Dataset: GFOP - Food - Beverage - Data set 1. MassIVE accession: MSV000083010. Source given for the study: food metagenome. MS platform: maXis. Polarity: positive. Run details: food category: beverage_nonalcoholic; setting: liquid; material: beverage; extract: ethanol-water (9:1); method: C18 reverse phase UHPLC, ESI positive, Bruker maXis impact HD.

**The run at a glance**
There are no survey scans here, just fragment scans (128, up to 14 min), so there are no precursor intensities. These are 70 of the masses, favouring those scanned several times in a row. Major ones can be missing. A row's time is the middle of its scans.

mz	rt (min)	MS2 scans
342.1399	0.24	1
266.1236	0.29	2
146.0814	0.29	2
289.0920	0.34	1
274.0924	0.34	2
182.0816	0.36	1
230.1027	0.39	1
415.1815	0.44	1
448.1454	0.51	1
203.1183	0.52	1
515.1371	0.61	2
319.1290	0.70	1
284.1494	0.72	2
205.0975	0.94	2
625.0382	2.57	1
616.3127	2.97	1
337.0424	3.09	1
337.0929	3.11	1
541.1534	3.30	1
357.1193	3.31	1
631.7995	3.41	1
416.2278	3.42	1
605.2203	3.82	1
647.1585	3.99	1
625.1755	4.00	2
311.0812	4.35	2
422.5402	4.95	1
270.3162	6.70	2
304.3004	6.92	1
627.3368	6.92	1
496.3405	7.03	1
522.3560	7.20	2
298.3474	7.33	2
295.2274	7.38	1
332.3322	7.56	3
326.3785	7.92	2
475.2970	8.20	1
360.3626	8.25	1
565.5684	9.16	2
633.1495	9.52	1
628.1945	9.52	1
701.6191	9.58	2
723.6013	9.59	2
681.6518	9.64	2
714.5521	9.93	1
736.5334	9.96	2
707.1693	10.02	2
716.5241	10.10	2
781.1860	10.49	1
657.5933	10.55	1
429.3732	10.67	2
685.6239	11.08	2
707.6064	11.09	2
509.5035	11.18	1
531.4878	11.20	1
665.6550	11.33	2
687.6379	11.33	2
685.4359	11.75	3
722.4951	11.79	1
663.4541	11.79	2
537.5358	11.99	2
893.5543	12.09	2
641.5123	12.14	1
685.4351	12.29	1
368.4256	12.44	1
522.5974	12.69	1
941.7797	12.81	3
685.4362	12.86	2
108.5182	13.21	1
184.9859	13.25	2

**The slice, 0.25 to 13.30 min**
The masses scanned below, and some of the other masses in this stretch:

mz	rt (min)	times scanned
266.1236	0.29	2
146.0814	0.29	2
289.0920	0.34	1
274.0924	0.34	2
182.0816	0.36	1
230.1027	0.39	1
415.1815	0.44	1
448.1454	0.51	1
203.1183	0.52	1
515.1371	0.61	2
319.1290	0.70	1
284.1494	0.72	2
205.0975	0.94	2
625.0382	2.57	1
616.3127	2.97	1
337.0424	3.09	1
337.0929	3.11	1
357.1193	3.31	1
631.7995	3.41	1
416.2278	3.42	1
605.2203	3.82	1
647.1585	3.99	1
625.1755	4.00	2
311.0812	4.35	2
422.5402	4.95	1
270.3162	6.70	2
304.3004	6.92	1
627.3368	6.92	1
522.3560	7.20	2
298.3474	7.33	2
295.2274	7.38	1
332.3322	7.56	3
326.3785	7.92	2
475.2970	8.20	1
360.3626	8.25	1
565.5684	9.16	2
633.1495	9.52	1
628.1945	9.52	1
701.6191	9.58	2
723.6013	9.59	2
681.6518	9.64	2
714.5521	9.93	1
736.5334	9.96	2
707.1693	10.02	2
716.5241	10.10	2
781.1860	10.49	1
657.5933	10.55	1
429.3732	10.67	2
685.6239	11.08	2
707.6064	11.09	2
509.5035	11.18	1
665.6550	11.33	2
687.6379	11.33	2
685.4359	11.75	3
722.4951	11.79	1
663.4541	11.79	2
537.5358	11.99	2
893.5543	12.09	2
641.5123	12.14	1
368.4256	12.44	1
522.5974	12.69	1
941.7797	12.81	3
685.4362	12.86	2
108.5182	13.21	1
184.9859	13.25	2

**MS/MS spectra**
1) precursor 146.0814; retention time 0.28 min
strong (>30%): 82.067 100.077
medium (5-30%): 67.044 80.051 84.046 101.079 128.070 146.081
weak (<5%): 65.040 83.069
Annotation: Neutral losses: CH2O2 to 100.077. Ion formula C6H12NO3+; adduct and structure open. A better scan would help confirm this.

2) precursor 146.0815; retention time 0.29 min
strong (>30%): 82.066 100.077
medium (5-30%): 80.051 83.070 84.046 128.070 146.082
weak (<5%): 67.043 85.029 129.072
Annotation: Neutral losses: H2O to 128.070, CH2O2 to 100.077, CH2O2 + H2O to 82.066. Ion formula C6H12NO3+; adduct and structure open. A better scan would help confirm this.

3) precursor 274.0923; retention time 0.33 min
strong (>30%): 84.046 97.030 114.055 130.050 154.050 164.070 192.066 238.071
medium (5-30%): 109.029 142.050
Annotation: Neutral losses: 2 H2O to 238.071, C5H8O4 to 142.050. C11H16NO7+; most likely C11H15NO7 as [M+H]+. No structure assigned. Confidence 0.75.
Ranked candidates for C11H17NO8 [M+H-H2O]+: O=C(O)C1CCC(=O)N1CC1(O)OCC(O)C(O)C1O (0.08); N-Fructosyl pyroglutamate, O=C(O)C1CCC(=O)N1CC1(O)OC(CO)C(O)C1O (0.07); other (0.85)

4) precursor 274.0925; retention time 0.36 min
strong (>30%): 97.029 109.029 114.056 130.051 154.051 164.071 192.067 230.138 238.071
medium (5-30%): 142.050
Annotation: Neutral losses: 2 H2O to 238.071, C5H8O4 to 142.050. C11H16NO7+; most likely C11H15NO7 as [M+H]+. No structure assigned. Confidence 0.74.
Ranked candidates for C11H17NO8 [M+H-H2O]+: O=C(O)C1CCC(=O)N1CC1(O)OCC(O)C(O)C1O (0.08); N-Fructosyl pyroglutamate, O=C(O)C1CCC(=O)N1CC1(O)OC(CO)C(O)C1O (0.07); other (0.85)

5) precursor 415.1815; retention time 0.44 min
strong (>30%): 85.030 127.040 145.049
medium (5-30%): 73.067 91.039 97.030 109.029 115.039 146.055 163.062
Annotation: Fragments with one fitting formula: 127.040 C6H7O3+, 115.039 C5H7O3+, 109.029 C6H5O2+, 91.039 C3H7O3+. No formula scored well. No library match.

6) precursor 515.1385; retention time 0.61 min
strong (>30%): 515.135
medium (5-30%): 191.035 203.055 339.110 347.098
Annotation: Neutral losses: C12H20O10 to 191.035. C20H28NaO14+; most likely C20H28O14 as [M+Na]+. No structure assigned. A better scan would help confirm this. Confidence 0.77.

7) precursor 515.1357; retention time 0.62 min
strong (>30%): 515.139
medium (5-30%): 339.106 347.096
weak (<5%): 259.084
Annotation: Best ion formula, uncertain: C20H28NaO14+. Confidence 0.64.

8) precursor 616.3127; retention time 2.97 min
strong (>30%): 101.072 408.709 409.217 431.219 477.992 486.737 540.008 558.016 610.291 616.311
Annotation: Fragments with one fitting formula: 101.072 C4H9N2O+. No formula scored well. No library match.

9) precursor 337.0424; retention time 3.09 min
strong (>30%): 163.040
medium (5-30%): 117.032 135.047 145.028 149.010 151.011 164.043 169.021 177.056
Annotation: Tentative formulas, best first: C13H13N4O3S2+ 0.53. If right, neutral C13H12N4O3S2, [M+H]+. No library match.

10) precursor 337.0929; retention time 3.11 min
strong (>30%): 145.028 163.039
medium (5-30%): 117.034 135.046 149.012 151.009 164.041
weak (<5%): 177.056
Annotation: C16H17O8+; most likely C16H16O8 as [M+H]+. No structure assigned. Confidence 0.80.
Ranked candidates for C16H16O8 [M+H]+: Dactylifric acid, O=C(C=Cc1ccc(O)c(O)c1)OC1C=C(C(=O)O)CC(O)C1O (0.14); 3-Caffeoylquinic acid lactone, O=C(C=Cc1ccc(O)c(O)c1)OC1CC2(O)CC(OC2=O)C1O (0.09); 4-o-caffeoylshikimic acid, O=C(C=Cc1ccc(O)c(O)c1)OC1C(O)C=C(C(=O)O)CC1O (0.07); O=C(C=Cc1ccc(O)c(O)c1)OC12CC(O)C(O)C(C1)OC2=O (0.05); other (0.65)

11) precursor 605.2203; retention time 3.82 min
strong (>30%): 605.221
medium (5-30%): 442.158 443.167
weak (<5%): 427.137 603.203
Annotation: Neutral losses: C6H10O5 to 443.167. C28H38NaO13+; most likely C28H38O13 as [M+Na]+. No structure assigned. Confidence 0.98.
Ranked candidates for C28H38O13 [M+Na]+: COc1cc(C2c3cc(OC)c(OC4OC(CO)C(O)C(O)C4O)c(OC)c3CC(CO)C2CO)cc(OC)c1O (0.17); 5,5'-Dimethoxylariciresinol 4-O-glucoside, COc1cc(CC2COC(c3cc(OC)c(OC4OC(CO)C(O)C(O)C4O)c(OC)c3)C2CO)cc(OC)c1O (0.05); other (0.78)

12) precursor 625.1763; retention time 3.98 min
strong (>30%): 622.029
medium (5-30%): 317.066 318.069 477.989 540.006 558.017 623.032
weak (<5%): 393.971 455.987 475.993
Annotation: Ion formula C28H33O16+; adduct and structure open. Much of the strong signal is not assigned to this ion.

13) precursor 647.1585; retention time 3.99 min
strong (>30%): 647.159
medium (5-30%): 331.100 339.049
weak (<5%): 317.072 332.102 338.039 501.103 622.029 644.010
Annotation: Neutral losses: C6H10O4 to 501.103. C28H32NaO16+; most likely C28H32O16 as [M+Na]+. No structure assigned. Confidence 0.97.
Ranked candidates for C28H32O16 [M+Na]+: Isorhamnetin 3-O-neohesperidoside, COc1cc(-c2oc3cc(O)cc(O)c3c(=O)c2OC2OC(CO)C(O)C(O)C2OC2OC(C)C(O)C(O)C2O)ccc1O (0.06); 7-O-Methylrutin, COc1cc(O)c2c(=O)c(OC3OC(COC4OC(C)C(O)C(O)C4O)C(O)C(O)C3O)c(-c3ccc(O)c(O)c3)oc2c1 (0.04); other (0.90)

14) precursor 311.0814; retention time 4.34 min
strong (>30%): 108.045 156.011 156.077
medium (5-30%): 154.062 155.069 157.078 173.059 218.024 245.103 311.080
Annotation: Likely Sulfadimethoxine, COc1cc(NS(=O)(=O)c2ccc(N)cc2)nc(OC)n1 (C12H14N4O4S, [M+H]+). Confidence 0.78.
Ranked candidates for C12H14N4O4S [M+H]+: Sulfadimethoxine, COc1cc(NS(=O)(=O)c2ccc(N)cc2)nc(OC)n1 (0.78); sulphamoprine, COc1cc(OC)nc(NS(=O)(=O)c2ccc(N)cc2)n1 (0.09); Sulfadoxine, COc1ncnc(NS(=O)(=O)c2ccc(N)cc2)c1OC (0.05); other (0.08)

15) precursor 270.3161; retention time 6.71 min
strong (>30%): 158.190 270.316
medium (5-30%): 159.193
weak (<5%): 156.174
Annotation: Likely Dimethyldioctylammonium, CCCCCCCC[N+](C)(C)CCCCCCCC (C18H40N, [M]+). Confidence 0.83.
Ranked candidates for C18H40N [M]+: Dimethyldioctylammonium, CCCCCCCC[N+](C)(C)CCCCCCCC (0.83); other (0.17)

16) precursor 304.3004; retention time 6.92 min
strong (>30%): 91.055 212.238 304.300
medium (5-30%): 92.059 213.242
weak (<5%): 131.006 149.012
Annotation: [M]+ of C21H38N; probably Benzododecinium, CCCCCCCCCCCC[N+](C)(C)Cc1ccccc1 or a near isomer. A better scan would help confirm this. Confidence 0.90.

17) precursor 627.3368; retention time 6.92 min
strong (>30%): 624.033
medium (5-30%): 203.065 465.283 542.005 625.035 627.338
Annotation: Neutral losses: C6H10O5 to 465.283. Ion formula C30H52NaO12+; adduct and structure open. A better scan would help confirm this. Much of the strong signal is not assigned to this ion.

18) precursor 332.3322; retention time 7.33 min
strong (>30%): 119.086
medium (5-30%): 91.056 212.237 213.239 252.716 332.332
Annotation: [M]+ of C23H42N; probably dodecyl-[(4-ethylphenyl)methyl]-dimethylazanium, CCCCCCCCCCCC[N+](C)(C)Cc1ccc(CC)cc1 or a near isomer. Confidence 0.72. Likely class: Benzene and substituted derivatives.

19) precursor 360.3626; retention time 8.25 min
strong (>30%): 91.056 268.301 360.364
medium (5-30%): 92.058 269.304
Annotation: Ion formula C25H46N+; adduct and structure open. A better scan would help confirm this. Confidence 0.96.

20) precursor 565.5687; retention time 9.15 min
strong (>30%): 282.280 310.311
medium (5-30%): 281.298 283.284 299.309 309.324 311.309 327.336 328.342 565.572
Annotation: Best ion formula, uncertain: C36H73N2O2+. The call may need more than this one scan. Confidence 0.70.
Ranked candidates for C36H72N2O2 [M+H]+: N-[2-(hexadecanoylamino)ethyl]octadecanamide, CCCCCCCCCCCCCCCCCC(=O)NCCNC(=O)CCCCCCCCCCCCCCC (0.10); CCCCCCCCCCCCCCCC(=O)NCCN(CC)C(=O)CCCCCCCCCCCCCCC (in silico) (0.04); other (0.86)

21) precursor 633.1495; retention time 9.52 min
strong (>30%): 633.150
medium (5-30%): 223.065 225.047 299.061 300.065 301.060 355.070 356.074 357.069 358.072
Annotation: Likely siloxane background ion. Confidence 0.95.

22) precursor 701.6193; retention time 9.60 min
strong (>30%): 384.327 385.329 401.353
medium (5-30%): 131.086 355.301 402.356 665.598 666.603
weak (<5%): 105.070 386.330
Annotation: Neutral losses: 2 H2O to 665.598. Best ion formula, uncertain: C44H81N2O4+. Confidence 0.67.
Ranked candidates for C44H80N2O4 [M+H]+: CCCCCCC(O)CCCCCCCCCCC(=O)NCc1cccc(CNC(=O)CCCCCCCCCCC(O)CCCCCC)c1 (0.28); CCCCCCC(O)CCCCCCCCCCC(=O)NCc1ccc(CNC(=O)CCCCCCCCCCC(O)CCCCCC)cc1 (0.17); CCCCCCCC(O)CCCCCCCCCC(=O)NCc1cccc(CNC(=O)CCCCCCCCCC(O)CCCCCCC)c1 (0.03); other (0.52)

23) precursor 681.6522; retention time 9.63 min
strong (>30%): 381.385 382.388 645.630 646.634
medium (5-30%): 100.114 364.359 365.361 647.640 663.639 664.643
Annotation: Neutral losses: 2 H2O to 645.630. Tentatively CCCCCCC(O)CCCCCCCCCCC(=O)NCCCCCCNC(=O)CCCCCCCCCCC(O)CCCCCC or a related isomer (C42H84N2O4, [M+H]+). Confidence 0.51.

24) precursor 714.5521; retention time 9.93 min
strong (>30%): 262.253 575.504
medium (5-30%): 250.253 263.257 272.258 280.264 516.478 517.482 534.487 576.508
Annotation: Neutral losses: C6H12O6 to 534.487. A weak lead: HexCer 34:2;O3, C40H75NO9, [M+H]+. Confidence 0.54.

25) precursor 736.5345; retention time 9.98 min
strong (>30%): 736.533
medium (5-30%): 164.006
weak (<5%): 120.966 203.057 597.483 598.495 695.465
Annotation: Comes out with scan 24, and together they fit one molecule, C40H75NO9, as [M+H]+ there and [M+Na]+ here. That would make the ion C40H75NNaO9+.

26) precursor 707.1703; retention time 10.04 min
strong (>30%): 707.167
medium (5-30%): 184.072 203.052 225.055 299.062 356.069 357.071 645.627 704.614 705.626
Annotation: Likely siloxane background ion. A better scan would help confirm this. Confidence 0.93.

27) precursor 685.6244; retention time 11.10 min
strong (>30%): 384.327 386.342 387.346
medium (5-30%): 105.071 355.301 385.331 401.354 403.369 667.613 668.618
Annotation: Neutral losses: H2O to 667.613. Best ion formula, uncertain: C44H81N2O3+. Confidence 0.59.
Ranked candidates for C44H80N2O3 [M+H]+: CCCCCCCCCCCCCCCCCC(=O)NCc1cccc(CNC(=O)CCCCCCCCCCC(O)CCCCCC)c1 (0.26); other (0.74)

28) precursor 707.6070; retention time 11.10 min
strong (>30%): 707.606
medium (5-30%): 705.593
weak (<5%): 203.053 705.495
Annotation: Best ion formula, uncertain: C44H84ClN2S+. A better scan would help confirm this.

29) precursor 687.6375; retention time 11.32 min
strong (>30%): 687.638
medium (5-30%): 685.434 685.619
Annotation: Ion formula C42H84N2NaO3+; adduct and structure open. This ion alone may not settle the call.

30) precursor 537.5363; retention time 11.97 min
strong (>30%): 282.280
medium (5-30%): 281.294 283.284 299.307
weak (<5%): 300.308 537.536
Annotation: Tentatively N-[2-(hexadecanoylamino)ethyl]hexadecanamide, CCCCCCCCCCCCCCCC(=O)NCCNC(=O)CCCCCCCCCCCCCCC or a related isomer (C34H68N2O2, [M+H]+). Confidence 0.68.

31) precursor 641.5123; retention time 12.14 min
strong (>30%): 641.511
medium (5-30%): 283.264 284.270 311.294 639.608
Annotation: Best ion formula, uncertain: C41H69O5+.

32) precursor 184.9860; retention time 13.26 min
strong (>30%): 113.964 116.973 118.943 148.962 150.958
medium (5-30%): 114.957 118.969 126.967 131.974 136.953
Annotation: Likely inorganic or metal-containing ion. Confidence 0.80.

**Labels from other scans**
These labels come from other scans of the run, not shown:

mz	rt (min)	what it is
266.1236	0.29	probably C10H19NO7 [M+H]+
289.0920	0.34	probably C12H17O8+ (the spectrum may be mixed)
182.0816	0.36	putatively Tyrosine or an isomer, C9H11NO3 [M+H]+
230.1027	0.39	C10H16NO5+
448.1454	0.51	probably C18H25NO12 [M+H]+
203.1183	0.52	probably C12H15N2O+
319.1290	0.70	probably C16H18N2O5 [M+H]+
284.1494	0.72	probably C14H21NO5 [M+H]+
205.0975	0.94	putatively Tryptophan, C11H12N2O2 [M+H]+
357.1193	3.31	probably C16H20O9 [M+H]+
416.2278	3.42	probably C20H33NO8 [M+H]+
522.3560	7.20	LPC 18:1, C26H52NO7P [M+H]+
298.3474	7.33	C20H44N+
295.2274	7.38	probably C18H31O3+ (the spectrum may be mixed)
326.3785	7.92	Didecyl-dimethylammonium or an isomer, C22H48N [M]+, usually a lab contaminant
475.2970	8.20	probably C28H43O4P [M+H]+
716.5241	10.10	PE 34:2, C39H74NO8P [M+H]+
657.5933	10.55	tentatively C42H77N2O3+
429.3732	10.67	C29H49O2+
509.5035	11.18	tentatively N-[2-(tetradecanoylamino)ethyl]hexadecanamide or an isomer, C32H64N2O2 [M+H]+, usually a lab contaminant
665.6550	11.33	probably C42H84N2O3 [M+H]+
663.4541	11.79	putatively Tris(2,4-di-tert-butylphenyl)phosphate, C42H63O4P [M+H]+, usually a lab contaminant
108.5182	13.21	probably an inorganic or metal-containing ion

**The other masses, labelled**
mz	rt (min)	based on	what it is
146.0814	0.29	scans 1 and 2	probably C6H12NO3+
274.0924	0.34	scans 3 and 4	probably C11H15NO7 [M+H]+
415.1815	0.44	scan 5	unknown
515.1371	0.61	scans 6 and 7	probably C20H28O14 [M+Na]+
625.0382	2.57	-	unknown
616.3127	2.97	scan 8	unknown
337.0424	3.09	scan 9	unknown
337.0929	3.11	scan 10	probably C16H16O8 [M+H]+
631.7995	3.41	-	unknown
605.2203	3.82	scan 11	probably C28H38O13 [M+Na]+
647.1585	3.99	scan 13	probably C28H32O16 [M+Na]+
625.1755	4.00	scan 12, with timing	probably [M+H]+ of the molecule that gives 647.1585 (C28H32O16)
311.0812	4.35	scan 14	likely Sulfadimethoxine, C12H14N4O4S [M+H]+, often an added standard
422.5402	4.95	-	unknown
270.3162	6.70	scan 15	likely Dimethyldioctylammonium, C18H40N [M]+, usually a lab contaminant
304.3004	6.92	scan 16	likely Benzododecinium or an isomer, C21H38N [M]+, usually a lab contaminant
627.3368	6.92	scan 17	probably C30H52NaO12+ (the spectrum may be mixed)
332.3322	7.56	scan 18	likely dodecyl-[(4-ethylphenyl)methyl]-dimethylazanium or an isomer, C23H42N [M]+, usually a lab contaminant
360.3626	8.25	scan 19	probably C25H46N+
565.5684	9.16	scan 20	tentatively C36H73N2O2+
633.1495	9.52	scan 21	probably a siloxane background ion
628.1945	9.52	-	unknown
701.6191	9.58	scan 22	tentatively C44H81N2O4+
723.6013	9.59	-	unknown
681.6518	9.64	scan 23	tentatively CCCCCCC(O)CCCCCCCCCCC(=O)NCCCCCCNC(=O)CCCCCCCCCCC(O)CCCCCC or an isomer, C42H84N2O4 [M+H]+, usually a lab contaminant
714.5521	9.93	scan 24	tentatively HexCer 34:2;O3, C40H75NO9 [M+H]+
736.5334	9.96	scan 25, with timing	probably [M+Na]+ of the molecule that gives 714.5521 (tentatively HexCer 34:2;O3)
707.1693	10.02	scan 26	probably a siloxane background ion
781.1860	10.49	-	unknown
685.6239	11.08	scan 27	tentatively C44H81N2O3+
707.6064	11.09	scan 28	tentatively C44H84ClN2S+
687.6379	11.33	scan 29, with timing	probably [M+Na]+ of the molecule that gives 665.6550 (C42H84N2O3)
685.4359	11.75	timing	probably [M+Na]+ of the molecule that gives 663.4541 (putatively Tris(2,4-di-tert-butylphenyl)phosphate), usually a lab contaminant
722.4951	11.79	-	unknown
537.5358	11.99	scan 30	tentatively N-[2-(hexadecanoylamino)ethyl]hexadecanamide or an isomer, C34H68N2O2 [M+H]+, usually a lab contaminant
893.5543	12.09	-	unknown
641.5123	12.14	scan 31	tentatively C41H69O5+
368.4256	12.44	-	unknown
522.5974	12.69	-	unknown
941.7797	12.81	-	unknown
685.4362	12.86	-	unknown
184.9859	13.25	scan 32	probably an inorganic or metal-containing ion

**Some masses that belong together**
- At 3.99 min, 2 masses probably come from one molecule, C28H32O16: 647.1585 [M+Na]+ and 625.1755 [M+H]+.
- At 9.93 min, 2 masses probably come from one molecule, tentatively HexCer 34:2;O3 (C40H75NO9): 714.5521 [M+H]+ and 736.5334 [M+Na]+.
- At 11.33 min, 2 masses probably come from one molecule, C42H84N2O3: 665.6550 [M+H]+ and 687.6379 [M+Na]+.
- At 11.79 min, 2 masses probably come from one molecule, putatively Tris(2,4-di-tert-butylphenyl)phosphate (C42H63O4P), usually a lab contaminant: 663.4541 [M+H]+ and 685.4359 [M+Na]+.